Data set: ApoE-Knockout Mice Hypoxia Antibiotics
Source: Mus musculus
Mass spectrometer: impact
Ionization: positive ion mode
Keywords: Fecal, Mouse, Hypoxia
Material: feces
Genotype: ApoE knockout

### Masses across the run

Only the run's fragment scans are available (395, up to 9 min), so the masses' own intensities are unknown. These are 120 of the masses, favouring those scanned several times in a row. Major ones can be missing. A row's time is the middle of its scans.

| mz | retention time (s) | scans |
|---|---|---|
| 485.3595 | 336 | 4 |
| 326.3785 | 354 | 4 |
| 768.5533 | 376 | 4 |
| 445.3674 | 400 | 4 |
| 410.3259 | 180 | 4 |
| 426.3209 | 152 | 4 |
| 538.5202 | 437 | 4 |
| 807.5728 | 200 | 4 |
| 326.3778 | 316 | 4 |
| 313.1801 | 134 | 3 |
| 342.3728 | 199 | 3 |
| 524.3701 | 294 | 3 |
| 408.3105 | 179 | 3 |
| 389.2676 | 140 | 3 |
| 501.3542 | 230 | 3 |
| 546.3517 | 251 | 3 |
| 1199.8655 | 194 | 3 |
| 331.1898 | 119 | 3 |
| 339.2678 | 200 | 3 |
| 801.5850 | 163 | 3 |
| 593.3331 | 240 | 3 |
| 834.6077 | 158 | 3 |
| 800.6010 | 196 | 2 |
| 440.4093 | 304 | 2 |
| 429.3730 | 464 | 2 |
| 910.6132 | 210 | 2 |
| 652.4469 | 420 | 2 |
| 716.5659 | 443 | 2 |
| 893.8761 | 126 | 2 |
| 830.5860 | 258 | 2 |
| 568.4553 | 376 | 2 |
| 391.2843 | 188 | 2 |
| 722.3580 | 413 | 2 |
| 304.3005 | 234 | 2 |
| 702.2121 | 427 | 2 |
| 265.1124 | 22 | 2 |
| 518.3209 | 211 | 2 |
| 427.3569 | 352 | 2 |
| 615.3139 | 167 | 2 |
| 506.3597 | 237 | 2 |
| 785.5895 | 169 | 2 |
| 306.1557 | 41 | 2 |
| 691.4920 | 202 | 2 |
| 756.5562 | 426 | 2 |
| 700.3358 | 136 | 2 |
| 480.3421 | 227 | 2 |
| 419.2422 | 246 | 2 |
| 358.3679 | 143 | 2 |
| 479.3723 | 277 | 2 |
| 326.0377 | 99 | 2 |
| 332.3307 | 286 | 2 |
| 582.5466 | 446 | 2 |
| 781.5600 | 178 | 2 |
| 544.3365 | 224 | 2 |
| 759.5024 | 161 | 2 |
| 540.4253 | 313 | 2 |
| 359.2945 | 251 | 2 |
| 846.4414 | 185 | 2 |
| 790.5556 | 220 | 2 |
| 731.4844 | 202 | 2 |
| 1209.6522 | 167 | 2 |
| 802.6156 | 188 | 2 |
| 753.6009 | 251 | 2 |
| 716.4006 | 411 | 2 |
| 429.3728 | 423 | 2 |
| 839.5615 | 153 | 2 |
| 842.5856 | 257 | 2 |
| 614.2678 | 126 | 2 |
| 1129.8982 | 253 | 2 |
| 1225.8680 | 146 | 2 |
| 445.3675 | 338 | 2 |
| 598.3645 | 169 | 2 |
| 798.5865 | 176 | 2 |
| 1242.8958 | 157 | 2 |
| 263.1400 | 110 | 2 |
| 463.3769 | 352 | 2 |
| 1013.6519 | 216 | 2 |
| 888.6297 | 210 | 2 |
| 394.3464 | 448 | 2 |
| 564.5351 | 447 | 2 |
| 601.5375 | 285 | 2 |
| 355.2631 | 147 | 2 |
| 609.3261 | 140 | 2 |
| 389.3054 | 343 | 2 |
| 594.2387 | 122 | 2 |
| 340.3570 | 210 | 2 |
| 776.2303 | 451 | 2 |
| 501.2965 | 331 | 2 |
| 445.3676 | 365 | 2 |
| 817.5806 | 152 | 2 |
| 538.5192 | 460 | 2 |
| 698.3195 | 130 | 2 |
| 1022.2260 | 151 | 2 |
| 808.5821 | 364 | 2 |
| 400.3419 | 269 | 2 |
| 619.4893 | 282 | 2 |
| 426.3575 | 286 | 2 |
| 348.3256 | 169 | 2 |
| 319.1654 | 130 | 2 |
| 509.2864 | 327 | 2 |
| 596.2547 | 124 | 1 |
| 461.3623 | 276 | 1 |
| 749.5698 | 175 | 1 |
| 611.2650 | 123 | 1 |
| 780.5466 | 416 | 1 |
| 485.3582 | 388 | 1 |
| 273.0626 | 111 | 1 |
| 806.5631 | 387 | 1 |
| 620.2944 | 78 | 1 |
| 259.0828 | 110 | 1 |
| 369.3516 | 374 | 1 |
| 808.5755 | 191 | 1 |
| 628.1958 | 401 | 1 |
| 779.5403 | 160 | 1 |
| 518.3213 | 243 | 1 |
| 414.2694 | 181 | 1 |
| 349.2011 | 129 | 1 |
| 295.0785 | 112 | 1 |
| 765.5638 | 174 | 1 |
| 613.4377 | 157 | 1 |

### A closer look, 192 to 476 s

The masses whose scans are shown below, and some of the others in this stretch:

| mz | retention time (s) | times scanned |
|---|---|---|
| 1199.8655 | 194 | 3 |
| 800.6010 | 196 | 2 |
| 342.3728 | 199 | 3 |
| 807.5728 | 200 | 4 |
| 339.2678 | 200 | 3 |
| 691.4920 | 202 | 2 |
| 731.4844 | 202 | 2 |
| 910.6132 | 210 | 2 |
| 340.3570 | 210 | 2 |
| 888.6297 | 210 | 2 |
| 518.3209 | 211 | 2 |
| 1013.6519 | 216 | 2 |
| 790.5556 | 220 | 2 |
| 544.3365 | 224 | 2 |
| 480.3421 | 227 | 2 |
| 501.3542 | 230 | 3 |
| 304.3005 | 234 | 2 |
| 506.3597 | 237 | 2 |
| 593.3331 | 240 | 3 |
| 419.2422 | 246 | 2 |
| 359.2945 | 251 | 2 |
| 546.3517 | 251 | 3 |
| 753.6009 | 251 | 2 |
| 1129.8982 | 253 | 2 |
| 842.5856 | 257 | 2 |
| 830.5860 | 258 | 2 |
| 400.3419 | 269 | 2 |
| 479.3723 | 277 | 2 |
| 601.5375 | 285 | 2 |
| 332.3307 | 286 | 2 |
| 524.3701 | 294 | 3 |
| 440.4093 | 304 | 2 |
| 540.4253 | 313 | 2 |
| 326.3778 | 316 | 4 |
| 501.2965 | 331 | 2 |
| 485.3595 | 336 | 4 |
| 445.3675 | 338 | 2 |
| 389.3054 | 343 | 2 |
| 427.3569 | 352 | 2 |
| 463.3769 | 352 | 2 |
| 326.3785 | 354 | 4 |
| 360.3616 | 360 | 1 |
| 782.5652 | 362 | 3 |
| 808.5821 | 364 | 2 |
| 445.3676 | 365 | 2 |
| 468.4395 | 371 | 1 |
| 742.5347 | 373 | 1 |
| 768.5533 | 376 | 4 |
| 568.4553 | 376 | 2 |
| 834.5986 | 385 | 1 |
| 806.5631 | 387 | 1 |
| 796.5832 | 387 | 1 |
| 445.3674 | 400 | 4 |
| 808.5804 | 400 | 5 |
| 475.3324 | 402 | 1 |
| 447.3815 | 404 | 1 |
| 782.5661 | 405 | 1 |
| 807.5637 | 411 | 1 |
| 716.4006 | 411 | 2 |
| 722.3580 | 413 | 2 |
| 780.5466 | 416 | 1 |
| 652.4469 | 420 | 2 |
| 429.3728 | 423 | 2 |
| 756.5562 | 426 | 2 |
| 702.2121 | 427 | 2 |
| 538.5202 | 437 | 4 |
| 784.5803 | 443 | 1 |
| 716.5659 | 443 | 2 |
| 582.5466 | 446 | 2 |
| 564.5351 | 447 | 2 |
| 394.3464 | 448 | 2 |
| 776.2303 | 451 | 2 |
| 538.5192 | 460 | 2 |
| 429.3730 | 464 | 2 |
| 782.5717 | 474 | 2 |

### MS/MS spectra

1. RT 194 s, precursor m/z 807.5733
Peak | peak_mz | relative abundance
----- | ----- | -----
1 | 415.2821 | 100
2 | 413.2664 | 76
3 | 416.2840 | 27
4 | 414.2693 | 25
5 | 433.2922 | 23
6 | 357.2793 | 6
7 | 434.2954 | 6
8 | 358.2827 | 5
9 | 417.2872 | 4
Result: Ion formula C48H80NaO8+; adduct and structure open. Confidence 1.00. Class: Steroids and steroid derivatives.

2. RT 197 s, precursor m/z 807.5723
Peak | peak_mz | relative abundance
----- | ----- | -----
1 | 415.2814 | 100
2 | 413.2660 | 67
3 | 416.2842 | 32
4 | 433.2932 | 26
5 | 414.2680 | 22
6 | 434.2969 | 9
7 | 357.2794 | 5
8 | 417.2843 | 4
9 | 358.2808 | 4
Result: Ion formula C48H80NaO8+; adduct and structure open. Confidence 1.00. Class: Steroids and steroid derivatives.
Assigned peaks: 415.2814 = C24H40NaO4+; 413.2660 = C24H38NaO4+

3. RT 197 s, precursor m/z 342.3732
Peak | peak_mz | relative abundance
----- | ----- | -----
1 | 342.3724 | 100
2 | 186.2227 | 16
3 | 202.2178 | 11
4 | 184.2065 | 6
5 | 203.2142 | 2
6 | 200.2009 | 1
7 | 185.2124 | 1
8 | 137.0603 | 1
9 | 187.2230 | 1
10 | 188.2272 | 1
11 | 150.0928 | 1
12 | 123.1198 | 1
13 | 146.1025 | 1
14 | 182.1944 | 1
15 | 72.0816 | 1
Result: Likely formula C22H48NO ([M]+, ion C22H48NO+). Confidence 0.92.
Assigned peaks: 342.3724 = precursor; 202.2178 = C12H28NO+; 200.2009 = C12H26NO+; 186.2227 = C12H28N+; 184.2065 = C12H26N+
Ranked candidates for C22H48NO [M]+: CCCCCCCCCC[N+](C)(C)CCCCCCCCCCO (in silico), p=0.21; something else, p=0.79

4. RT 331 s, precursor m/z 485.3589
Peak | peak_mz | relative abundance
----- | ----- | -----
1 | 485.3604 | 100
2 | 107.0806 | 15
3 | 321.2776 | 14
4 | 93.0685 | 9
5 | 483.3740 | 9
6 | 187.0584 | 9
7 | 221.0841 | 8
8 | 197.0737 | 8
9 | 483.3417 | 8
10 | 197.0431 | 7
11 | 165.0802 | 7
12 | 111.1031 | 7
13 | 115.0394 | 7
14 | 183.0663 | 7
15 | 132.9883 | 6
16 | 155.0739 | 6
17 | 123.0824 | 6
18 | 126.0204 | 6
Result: Ion formula probably C29H50NaO4+. Another ion of the same compound would help confirm this.

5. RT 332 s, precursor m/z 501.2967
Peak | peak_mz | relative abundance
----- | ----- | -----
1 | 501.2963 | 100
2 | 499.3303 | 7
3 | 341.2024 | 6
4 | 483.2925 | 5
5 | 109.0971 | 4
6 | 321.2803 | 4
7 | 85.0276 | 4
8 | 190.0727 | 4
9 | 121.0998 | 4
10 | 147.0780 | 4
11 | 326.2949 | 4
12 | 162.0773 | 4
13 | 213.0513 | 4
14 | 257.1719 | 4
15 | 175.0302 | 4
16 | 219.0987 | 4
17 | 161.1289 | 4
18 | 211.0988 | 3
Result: Ion formula probably C24H47NaO7P+. Another ion of the same compound would help confirm this.

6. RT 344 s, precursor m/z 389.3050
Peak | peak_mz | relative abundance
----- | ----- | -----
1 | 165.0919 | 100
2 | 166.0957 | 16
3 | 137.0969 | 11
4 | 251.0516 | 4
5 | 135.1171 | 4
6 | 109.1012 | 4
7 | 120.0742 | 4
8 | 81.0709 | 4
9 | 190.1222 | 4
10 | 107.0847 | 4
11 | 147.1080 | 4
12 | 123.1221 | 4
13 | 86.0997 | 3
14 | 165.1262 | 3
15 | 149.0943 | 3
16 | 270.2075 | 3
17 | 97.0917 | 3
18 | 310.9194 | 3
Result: Likely formula C25H40O3 ([M+H]+, ion C25H41O3+). This scan alone may not settle the call. Confidence 0.84.
Assigned peaks: 165.0919 = C10H13O2+; 137.0969 = C9H13O+
Ranked candidates for C25H40O3 [M+H]+: CC(=O)C(C)CCCC(C)CCCC1(C)CCc2c(C)c(O)c(C)c(C)c2O1, p=0.36; CCCCCCCCCCC1(C)CCc2c(C)c(OC(C)=O)c(C)c(C)c2O1, p=0.04; something else, p=0.60

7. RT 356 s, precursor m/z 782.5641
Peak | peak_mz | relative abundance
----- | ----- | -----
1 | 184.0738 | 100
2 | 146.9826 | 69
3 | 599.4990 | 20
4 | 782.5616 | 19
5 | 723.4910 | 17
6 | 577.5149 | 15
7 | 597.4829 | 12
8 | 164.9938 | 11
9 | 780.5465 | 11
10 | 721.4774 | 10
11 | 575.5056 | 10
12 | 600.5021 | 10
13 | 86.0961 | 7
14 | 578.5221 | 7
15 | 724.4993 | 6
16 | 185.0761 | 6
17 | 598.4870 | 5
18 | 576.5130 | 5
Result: Ion formula probably C42H82NNaO8P+. Confidence 0.64.
Assigned peaks: 782.5616 = precursor; 723.4910 = C39H73NaO8P+ (loss of C3H9N); 146.9826 = C2H5NaO4P+; 86.0961 = C5H12N+

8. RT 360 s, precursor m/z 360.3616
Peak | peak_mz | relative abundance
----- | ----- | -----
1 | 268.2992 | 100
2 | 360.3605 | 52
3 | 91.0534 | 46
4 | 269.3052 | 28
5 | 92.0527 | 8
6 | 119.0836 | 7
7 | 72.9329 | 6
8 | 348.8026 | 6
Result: Tentatively Cetalkonium, CCCCCCCCCCCCCCCC[N+](C)(C)Cc1ccccc1 or a related isomer (C25H46N, [M]+). Confidence 0.63. Class: Benzene and substituted derivatives.
Assigned peaks: 360.3605 = precursor; 268.2992 = C18H38N+ (loss of C7H8); 91.0534 = C7H7+

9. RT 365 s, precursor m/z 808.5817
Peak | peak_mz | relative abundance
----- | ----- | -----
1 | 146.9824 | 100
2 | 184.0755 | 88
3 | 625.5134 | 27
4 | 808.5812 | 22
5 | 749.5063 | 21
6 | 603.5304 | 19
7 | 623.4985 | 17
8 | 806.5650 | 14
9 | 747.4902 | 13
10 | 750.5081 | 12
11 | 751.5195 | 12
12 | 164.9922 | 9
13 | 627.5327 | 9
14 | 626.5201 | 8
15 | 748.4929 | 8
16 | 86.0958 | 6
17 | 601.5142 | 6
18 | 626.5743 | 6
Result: Tentatively the lipid PC 36:2 (C44H84NO8P, [M+Na]+). This scan alone may not settle the call. Confidence 0.59.
Assigned peaks: 808.5812 = precursor; 750.5081 = C40H74NNaO8P+ (loss of C4H10); 749.5063 = C41H75NaO8P+ (loss of C3H9N); 184.0755 = C12H10NO+; 164.9922 = C2H7NaO5P+; 146.9824 = C2H5NaO4P+; 86.0958 = C5H12N+

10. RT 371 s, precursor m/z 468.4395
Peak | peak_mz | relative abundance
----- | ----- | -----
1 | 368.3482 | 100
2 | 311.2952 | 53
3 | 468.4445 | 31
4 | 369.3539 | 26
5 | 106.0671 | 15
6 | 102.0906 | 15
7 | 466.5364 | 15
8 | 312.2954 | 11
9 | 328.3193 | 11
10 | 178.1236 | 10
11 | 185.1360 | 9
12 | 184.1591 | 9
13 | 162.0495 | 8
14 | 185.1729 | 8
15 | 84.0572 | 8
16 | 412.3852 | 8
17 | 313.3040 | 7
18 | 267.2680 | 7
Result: Ion formula C29H58NO3+; adduct and structure open. This scan alone may not settle the call.

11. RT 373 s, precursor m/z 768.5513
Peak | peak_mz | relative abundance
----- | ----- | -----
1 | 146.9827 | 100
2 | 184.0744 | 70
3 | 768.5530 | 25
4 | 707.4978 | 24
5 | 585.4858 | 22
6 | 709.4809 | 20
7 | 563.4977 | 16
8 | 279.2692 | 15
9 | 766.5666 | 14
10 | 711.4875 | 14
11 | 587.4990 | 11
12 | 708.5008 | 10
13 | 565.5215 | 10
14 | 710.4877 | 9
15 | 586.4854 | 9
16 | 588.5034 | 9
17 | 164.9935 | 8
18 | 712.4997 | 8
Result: Ion formula probably C43H79NO8P+. Confidence 0.52. Class: Glycerophospholipids.
Assigned peaks: 768.5530 = precursor; 709.4809 = C40H70O8P+ (loss of C3H9N); 707.4978 = C41H72O7P+ (loss of C2H7NO); 586.4854 = C37H64NO4+; 585.4858 = C38H65O4+; 565.5215 = C36H69O4+; 279.2692 = C19H35O+; 184.0744 = C5H15NO4P+

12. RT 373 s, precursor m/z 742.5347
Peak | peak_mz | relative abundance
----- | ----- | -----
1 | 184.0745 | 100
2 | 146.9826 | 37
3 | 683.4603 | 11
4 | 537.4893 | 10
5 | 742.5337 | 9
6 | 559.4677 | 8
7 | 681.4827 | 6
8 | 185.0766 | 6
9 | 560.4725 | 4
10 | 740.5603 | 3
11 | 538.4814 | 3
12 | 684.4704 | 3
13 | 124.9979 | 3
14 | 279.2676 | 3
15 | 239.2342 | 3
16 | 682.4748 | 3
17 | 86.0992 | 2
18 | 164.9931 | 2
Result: Ion formula probably C39H78NNaO8P+. Confidence 0.82. Class: Glycerophospholipids.
Assigned peaks: 742.5337 = precursor; 683.4603 = C36H69NaO8P+ (loss of C3H9N); 681.4827 = C37H71NaO7P+ (loss of C2H7NO); 146.9826 = C2H5NaO4P+

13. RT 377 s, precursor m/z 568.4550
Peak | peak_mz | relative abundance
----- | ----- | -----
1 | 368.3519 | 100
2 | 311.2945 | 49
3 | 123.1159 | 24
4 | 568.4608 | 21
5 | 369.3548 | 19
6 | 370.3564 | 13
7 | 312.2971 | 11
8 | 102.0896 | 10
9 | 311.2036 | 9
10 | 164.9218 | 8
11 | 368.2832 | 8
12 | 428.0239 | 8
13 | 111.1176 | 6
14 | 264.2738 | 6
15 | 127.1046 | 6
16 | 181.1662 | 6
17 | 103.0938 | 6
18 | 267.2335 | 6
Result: Ion formula probably C33H62NO6+. This scan alone may not settle the call. Confidence 0.74.
Assigned peaks: 568.4608 = precursor; 368.3519 = C23H46NO2+; 368.2832 = C21H38NO4+; 311.2945 = C20H39O2+; 311.2036 = C21H27O2+; 267.2335 = C17H31O2+; 123.1159 = C9H15+; 111.1176 = C8H15+

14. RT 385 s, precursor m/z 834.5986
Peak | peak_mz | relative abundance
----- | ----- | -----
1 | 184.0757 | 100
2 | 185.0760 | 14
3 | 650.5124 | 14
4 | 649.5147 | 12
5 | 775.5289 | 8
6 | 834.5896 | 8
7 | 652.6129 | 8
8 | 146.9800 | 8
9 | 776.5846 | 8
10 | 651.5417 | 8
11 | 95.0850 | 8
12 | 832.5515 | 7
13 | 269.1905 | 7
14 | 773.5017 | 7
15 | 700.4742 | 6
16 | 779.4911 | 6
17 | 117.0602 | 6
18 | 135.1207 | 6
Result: Likely formula C48H84NO8P ([M+H]+, ion C48H85NO8P+). Confidence 0.77.
Assigned peaks: 775.5289 = C45H76O8P+ (loss of C3H9N); 649.5147 = C36H74O7P+; 269.1905 = C19H25O+; 184.0757 = C12H10NO+; 95.0850 = C7H11+

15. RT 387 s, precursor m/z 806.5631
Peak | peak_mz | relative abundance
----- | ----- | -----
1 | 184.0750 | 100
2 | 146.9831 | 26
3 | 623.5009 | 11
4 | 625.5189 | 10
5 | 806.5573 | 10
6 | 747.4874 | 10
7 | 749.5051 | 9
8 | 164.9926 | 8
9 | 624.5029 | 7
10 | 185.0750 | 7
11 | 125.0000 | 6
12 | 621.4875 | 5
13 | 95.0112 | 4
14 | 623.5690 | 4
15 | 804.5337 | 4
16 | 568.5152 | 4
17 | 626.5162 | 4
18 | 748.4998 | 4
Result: Likely formula C46H80NO8P ([M+H]+, ion C46H81NO8P+). Confidence 0.90. Class: Glycerophospholipids.
Assigned peaks: 624.5029 = C40H66NO4+; 125.0000 = C2H6O4P+

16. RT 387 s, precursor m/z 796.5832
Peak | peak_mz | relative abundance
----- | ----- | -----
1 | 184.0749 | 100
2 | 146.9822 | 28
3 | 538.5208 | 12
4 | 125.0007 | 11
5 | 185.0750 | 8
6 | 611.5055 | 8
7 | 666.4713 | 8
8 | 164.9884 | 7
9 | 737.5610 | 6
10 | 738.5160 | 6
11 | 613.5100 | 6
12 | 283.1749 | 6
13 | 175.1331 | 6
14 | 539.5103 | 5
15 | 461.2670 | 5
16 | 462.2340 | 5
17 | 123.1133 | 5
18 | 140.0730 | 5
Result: Likely formula C45H82NO8P ([M+H]+, ion C45H83NO8P+). Confidence 0.97. Class: Glycerophospholipids.
Assigned peaks: 538.5208 = C34H68NO3+; 461.2670 = C23H42O7P+; 175.1331 = C9H19O3+; 125.0007 = C2H6O4P+

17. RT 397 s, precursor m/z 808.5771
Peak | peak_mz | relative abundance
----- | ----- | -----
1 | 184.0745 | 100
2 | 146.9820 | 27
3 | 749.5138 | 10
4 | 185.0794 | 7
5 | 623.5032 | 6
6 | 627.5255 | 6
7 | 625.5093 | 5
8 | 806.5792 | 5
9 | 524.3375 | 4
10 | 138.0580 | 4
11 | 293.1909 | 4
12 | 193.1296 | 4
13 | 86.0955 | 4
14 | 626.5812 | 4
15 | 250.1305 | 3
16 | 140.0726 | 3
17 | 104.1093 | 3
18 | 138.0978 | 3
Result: Ion formula C44H84NNaO8P+; adduct and structure open. This scan alone may not settle the call. Confidence 0.94.
Assigned peaks: 749.5138 = C41H75NaO8P+ (loss of C3H9N); 146.9820 = C2H5NaO4P+

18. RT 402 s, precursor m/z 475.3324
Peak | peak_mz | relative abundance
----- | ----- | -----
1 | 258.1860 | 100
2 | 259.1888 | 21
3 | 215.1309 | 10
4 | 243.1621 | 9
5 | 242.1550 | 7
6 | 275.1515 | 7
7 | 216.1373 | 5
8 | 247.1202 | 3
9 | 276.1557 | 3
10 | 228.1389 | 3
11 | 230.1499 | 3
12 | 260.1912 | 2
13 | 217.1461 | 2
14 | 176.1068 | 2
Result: Ion formula probably C31H43N2O2+. This scan alone may not settle the call. Confidence 0.73.
Assigned peaks: 258.1860 = C17H24NO+; 242.1550 = C16H20NO+; 216.1373 = C14H18NO+

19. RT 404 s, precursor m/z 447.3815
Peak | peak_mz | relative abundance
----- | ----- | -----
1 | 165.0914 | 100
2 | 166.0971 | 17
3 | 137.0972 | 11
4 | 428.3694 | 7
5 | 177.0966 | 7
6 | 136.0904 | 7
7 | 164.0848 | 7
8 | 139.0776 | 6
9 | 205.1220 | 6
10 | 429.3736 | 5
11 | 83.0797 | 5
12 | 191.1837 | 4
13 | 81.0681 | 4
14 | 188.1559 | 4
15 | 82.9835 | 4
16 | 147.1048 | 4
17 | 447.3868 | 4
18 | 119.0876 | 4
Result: Likely formula C29H50O3 ([M+H]+, ion C29H51O3+). This scan alone may not settle the call. Confidence 0.82.
Assigned peaks: 447.3868 = precursor; 429.3736 = C29H49O2+ (loss of H2O); 205.1220 = C13H17O2+; 165.0914 = C10H13O2+; 137.0972 = C9H13O+
Ranked candidates for C29H50O3 [M+H]+: Cc1c(C)c2c(c(C)c1O)CCC(C)(CCCC(C)CC(O)CC(C)CCCC(C)C)O2, p=0.21; 13-hydroxy-alpha-tocopherol, Cc1c(C)c2c(c(C)c1O)CCC(C)(CCCC(C)CCCC(C)CCCC(C)CO)O2, p=0.08; Cc1c(C)c2c(c(C)c1O)CCC(C)(CCCC(C)CCCC(C)CCC(O)C(C)C)O2, p=0.05; Cc1c(C)c2c(c(C)c1O)CCC(C)(CCCC(C)CCCC(C)CCCC(C)(C)O)O2, p=0.05; something else, p=0.61

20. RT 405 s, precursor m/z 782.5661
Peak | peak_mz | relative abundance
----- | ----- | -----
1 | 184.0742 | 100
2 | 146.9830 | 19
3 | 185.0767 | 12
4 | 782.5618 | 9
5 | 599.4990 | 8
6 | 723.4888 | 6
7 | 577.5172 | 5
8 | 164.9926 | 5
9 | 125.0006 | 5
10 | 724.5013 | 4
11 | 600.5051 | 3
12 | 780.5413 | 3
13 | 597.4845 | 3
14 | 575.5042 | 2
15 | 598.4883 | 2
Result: Ion formula probably C44H81NO8P+. Confidence 0.70. Class: Glycerophospholipids.
Assigned peaks: 782.5618 = precursor; 577.5172 = C37H69O4+; 184.0742 = C5H15NO4P+; 125.0006 = C2H6O4P+

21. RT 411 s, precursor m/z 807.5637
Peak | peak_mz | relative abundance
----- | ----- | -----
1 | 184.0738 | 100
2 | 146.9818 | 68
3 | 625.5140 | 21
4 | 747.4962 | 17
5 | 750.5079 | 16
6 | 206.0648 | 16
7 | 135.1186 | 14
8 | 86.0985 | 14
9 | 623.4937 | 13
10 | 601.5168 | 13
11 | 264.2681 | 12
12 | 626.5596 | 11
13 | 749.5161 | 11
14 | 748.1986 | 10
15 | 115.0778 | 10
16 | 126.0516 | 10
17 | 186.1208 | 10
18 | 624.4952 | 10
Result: Ion formula probably C45H80N2O8P+. Confidence 0.76.
Assigned peaks: 750.5079 = C42H73NO8P+ (loss of C3H7N); 749.5161 = C43H74O8P+ (loss of C2H6N2); 747.4962 = C43H72O8P+ (loss of C2H8N2); 264.2681 = C18H34N+; 184.0738 = C5H15NO4P+

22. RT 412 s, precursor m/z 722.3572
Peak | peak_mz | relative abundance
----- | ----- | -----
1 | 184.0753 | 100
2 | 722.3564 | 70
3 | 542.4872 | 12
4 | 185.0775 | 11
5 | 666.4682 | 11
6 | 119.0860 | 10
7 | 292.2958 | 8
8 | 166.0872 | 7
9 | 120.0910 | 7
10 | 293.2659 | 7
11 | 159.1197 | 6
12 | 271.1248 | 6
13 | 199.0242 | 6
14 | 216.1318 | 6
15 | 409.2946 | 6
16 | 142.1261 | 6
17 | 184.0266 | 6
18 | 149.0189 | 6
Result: Low-mass fragments fit 119.0860 C9H11+.

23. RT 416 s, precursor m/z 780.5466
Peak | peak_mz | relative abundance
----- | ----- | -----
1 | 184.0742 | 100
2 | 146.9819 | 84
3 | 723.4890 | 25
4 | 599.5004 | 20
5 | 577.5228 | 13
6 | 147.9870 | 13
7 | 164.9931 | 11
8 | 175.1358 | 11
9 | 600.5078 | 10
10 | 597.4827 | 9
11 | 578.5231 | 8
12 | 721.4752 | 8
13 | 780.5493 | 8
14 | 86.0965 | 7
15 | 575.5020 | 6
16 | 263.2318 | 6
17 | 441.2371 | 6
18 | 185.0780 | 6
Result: Probably PC 36:5, C44H78NO8P, as [M+H]+. This scan alone may not settle the call. Confidence 0.71.
Assigned peaks: 780.5493 = precursor; 600.5078 = C35H71NO4P+; 575.5020 = C37H67O4+; 184.0742 = C5H15NO4P+; 86.0965 = C5H12N+

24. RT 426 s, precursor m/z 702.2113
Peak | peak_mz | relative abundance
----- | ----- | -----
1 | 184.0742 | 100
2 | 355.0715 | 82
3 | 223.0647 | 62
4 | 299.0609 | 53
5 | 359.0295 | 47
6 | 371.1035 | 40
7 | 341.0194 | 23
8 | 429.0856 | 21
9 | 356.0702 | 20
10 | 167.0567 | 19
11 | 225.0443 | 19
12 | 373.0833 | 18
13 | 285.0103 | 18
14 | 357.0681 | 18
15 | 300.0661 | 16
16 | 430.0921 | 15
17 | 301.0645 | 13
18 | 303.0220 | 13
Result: Likely siloxane background ion. Confidence 0.95.

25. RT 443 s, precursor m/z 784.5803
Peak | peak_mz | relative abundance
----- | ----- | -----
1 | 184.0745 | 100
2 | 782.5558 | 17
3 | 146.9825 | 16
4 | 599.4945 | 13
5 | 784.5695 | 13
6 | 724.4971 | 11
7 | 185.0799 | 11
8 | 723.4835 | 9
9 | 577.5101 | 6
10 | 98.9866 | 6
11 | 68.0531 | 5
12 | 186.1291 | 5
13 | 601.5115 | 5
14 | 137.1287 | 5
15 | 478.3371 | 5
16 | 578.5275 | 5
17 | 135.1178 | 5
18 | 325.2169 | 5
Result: Probably PC 36:3, C44H82NO8P, as [M+H]+. Confidence 0.81.
Assigned peaks: 578.5275 = C33H73NO4P+; 186.1291 = C13H16N+; 184.0745 = C5H15NO4P+; 135.1178 = C10H15+

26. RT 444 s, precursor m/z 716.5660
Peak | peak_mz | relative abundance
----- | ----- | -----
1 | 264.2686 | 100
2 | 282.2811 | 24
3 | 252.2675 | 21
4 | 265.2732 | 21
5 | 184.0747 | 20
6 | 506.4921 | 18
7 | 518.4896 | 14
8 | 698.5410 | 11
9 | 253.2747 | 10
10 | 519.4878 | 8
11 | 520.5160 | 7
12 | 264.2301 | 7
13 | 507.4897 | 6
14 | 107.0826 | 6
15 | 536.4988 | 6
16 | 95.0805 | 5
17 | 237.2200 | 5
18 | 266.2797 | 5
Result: Tentatively the lipid HexCer 34:1;O3 (C40H77NO9, [M+H]+). Confidence 0.67.
Assigned peaks: 507.4897 = C37H63+; 506.4921 = C33H64NO2+; 282.2811 = C18H36NO+; 264.2686 = C18H34N+; 252.2675 = C17H34N+; 237.2200 = C16H29O+; 184.0747 = C12H10NO+

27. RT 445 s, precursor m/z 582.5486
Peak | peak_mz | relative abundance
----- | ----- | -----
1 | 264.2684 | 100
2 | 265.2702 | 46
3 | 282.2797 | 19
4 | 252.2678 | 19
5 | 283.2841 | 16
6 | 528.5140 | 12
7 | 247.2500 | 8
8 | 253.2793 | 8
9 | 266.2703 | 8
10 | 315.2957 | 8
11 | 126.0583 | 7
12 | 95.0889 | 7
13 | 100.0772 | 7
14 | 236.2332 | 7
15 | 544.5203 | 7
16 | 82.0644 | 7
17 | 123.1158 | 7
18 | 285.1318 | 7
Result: Likely formula C36H71NO4 ([M+H]+, ion C36H72NO4+). Confidence 0.84. Class: Sphingolipids. This scan alone may not settle the call.
Assigned peaks: 528.5140 = C36H66NO+ (loss of 3 H2O); 282.2797 = C18H36NO+; 264.2684 = C18H34N+; 252.2678 = C17H34N+; 123.1158 = C9H15+; 82.0644 = C5H8N+

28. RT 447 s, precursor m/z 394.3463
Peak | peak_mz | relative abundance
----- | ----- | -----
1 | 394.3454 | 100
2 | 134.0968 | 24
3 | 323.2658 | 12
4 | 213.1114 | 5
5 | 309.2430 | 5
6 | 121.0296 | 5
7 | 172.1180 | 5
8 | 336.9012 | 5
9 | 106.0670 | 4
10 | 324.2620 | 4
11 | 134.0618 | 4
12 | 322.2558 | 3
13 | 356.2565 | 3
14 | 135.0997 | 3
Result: Tentatively DODPA, CC(C)(C)CC(C)(C)c1ccc(Nc2ccc(C(C)(C)CC(C)(C)C)cc2)cc1 (C28H43N, [M+H]+).

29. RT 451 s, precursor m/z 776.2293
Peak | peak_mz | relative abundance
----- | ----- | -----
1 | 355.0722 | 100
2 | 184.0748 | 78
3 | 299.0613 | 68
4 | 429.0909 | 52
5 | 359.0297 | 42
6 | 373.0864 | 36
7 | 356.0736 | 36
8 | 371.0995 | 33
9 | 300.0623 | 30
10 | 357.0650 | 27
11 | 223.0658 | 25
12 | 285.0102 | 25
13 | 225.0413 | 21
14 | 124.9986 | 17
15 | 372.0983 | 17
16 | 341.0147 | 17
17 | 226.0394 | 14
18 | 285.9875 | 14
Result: Likely siloxane background ion. Confidence 0.95.

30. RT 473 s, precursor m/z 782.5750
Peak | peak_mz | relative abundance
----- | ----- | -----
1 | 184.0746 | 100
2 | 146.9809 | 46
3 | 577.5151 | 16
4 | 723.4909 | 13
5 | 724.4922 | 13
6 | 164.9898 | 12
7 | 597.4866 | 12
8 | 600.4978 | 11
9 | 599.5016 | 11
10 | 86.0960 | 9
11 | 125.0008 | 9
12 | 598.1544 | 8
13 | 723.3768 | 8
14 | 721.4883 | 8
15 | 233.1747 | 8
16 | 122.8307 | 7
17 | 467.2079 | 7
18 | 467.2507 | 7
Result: Ion formula probably C44H81NO8P+. This scan alone may not settle the call. Confidence 0.79.
Assigned peaks: 724.4922 = C40H71NO8P+ (loss of C4H10); 600.4978 = C38H66NO4+; 599.5016 = C39H67O4+; 233.1747 = C12H25O4+; 125.0008 = C2H6O4P+; 86.0960 = C5H12N+

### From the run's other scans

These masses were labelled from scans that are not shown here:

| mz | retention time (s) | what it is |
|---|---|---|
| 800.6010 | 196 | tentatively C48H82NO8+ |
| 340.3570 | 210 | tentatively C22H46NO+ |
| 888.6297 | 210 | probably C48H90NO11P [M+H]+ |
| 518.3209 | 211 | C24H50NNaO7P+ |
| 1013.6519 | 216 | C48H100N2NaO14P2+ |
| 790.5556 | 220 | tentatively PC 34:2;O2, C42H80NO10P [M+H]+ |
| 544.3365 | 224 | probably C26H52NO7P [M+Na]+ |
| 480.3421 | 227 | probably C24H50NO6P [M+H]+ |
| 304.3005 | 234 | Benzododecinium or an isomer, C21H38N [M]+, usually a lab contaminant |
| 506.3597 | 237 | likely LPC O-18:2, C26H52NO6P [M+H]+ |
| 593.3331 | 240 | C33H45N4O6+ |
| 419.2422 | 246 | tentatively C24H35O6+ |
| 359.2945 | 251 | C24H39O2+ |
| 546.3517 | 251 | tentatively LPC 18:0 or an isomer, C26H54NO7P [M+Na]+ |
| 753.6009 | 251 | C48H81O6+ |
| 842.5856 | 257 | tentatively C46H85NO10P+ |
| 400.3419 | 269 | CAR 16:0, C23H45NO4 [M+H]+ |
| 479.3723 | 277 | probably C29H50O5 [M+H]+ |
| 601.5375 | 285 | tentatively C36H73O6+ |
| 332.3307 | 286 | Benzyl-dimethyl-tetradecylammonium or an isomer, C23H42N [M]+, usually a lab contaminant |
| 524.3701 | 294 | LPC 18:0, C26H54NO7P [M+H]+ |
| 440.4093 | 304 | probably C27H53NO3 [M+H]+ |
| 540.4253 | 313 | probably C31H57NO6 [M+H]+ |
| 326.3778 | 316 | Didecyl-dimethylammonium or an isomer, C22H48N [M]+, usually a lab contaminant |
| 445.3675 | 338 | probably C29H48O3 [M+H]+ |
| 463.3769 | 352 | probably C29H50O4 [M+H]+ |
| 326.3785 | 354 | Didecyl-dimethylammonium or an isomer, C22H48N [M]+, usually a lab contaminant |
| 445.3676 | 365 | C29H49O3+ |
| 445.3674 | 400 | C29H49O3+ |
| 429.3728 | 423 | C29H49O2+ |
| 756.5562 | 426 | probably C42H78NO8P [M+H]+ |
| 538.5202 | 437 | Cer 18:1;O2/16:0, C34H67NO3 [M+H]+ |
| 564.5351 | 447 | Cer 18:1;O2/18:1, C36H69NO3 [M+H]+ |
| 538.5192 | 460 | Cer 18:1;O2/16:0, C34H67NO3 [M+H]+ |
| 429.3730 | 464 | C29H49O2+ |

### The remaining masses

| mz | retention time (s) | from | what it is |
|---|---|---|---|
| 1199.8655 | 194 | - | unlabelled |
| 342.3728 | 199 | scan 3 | probably C22H48NO [M]+ |
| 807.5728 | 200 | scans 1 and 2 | C48H80NaO8+ |
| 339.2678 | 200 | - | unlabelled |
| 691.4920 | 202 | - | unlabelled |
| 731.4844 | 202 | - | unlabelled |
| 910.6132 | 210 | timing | probably [M+Na]+ of the molecule that gives 888.6297 (C48H90NO11P) |
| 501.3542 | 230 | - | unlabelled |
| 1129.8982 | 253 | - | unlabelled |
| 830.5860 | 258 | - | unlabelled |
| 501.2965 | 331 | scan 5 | tentatively C24H47NaO7P+ |
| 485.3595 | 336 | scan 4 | tentatively C29H50NaO4+ |
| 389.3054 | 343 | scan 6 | probably C25H40O3 [M+H]+ |
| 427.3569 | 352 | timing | probably [M+H-2H2O]+ of the molecule that gives 463.3769 (C29H50O4) |
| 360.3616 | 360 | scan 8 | tentatively Cetalkonium or an isomer, C25H46N [M]+, usually a lab contaminant |
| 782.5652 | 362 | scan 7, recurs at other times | tentatively C42H82NNaO8P+ (perhaps background, or a peak's tail) |
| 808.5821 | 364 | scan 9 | tentatively PC 36:2, C44H84NO8P [M+Na]+ |
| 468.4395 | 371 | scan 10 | probably C29H58NO3+ |
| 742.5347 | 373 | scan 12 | tentatively C39H78NNaO8P+ |
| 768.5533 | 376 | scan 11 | tentatively C43H79NO8P+ |
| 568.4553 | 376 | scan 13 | tentatively C33H62NO6+ |
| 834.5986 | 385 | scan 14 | probably C48H84NO8P [M+H]+ |
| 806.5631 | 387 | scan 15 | probably C46H80NO8P [M+H]+ |
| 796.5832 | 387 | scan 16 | probably C45H82NO8P [M+H]+ |
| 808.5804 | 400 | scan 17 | probably C44H84NNaO8P+ |
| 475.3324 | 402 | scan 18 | tentatively C31H43N2O2+ |
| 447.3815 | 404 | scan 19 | probably C29H50O3 [M+H]+ |
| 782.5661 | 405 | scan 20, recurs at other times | tentatively C44H81NO8P+ (perhaps background, or a peak's tail) |
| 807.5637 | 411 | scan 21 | tentatively C45H80N2O8P+ |
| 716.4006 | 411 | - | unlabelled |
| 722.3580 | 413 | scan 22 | unlabelled |
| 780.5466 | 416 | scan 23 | likely PC 36:5, C44H78NO8P [M+H]+ |
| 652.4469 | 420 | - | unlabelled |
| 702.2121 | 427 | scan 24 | probably a siloxane background ion |
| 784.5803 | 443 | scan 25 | likely PC 36:3, C44H82NO8P [M+H]+ |
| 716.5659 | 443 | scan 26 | tentatively HexCer 34:1;O3, C40H77NO9 [M+H]+ |
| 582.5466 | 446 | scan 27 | probably C36H71NO4 [M+H]+ |
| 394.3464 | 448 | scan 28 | tentatively DODPA, C28H43N [M+H]+, usually a lab contaminant |
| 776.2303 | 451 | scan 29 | probably a siloxane background ion |
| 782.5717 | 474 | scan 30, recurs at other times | tentatively C44H81NO8P+ (perhaps background, or a peak's tail) |

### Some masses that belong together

- At 210 s, 2 masses probably come from one molecule, C48H90NO11P: 888.6297 [M+H]+ and 910.6132 [M+Na]+.
- At 352 s, 2 masses probably come from one molecule, C29H50O4: 463.3769 [M+H]+ and 427.3569 [M+H-2H2O]+.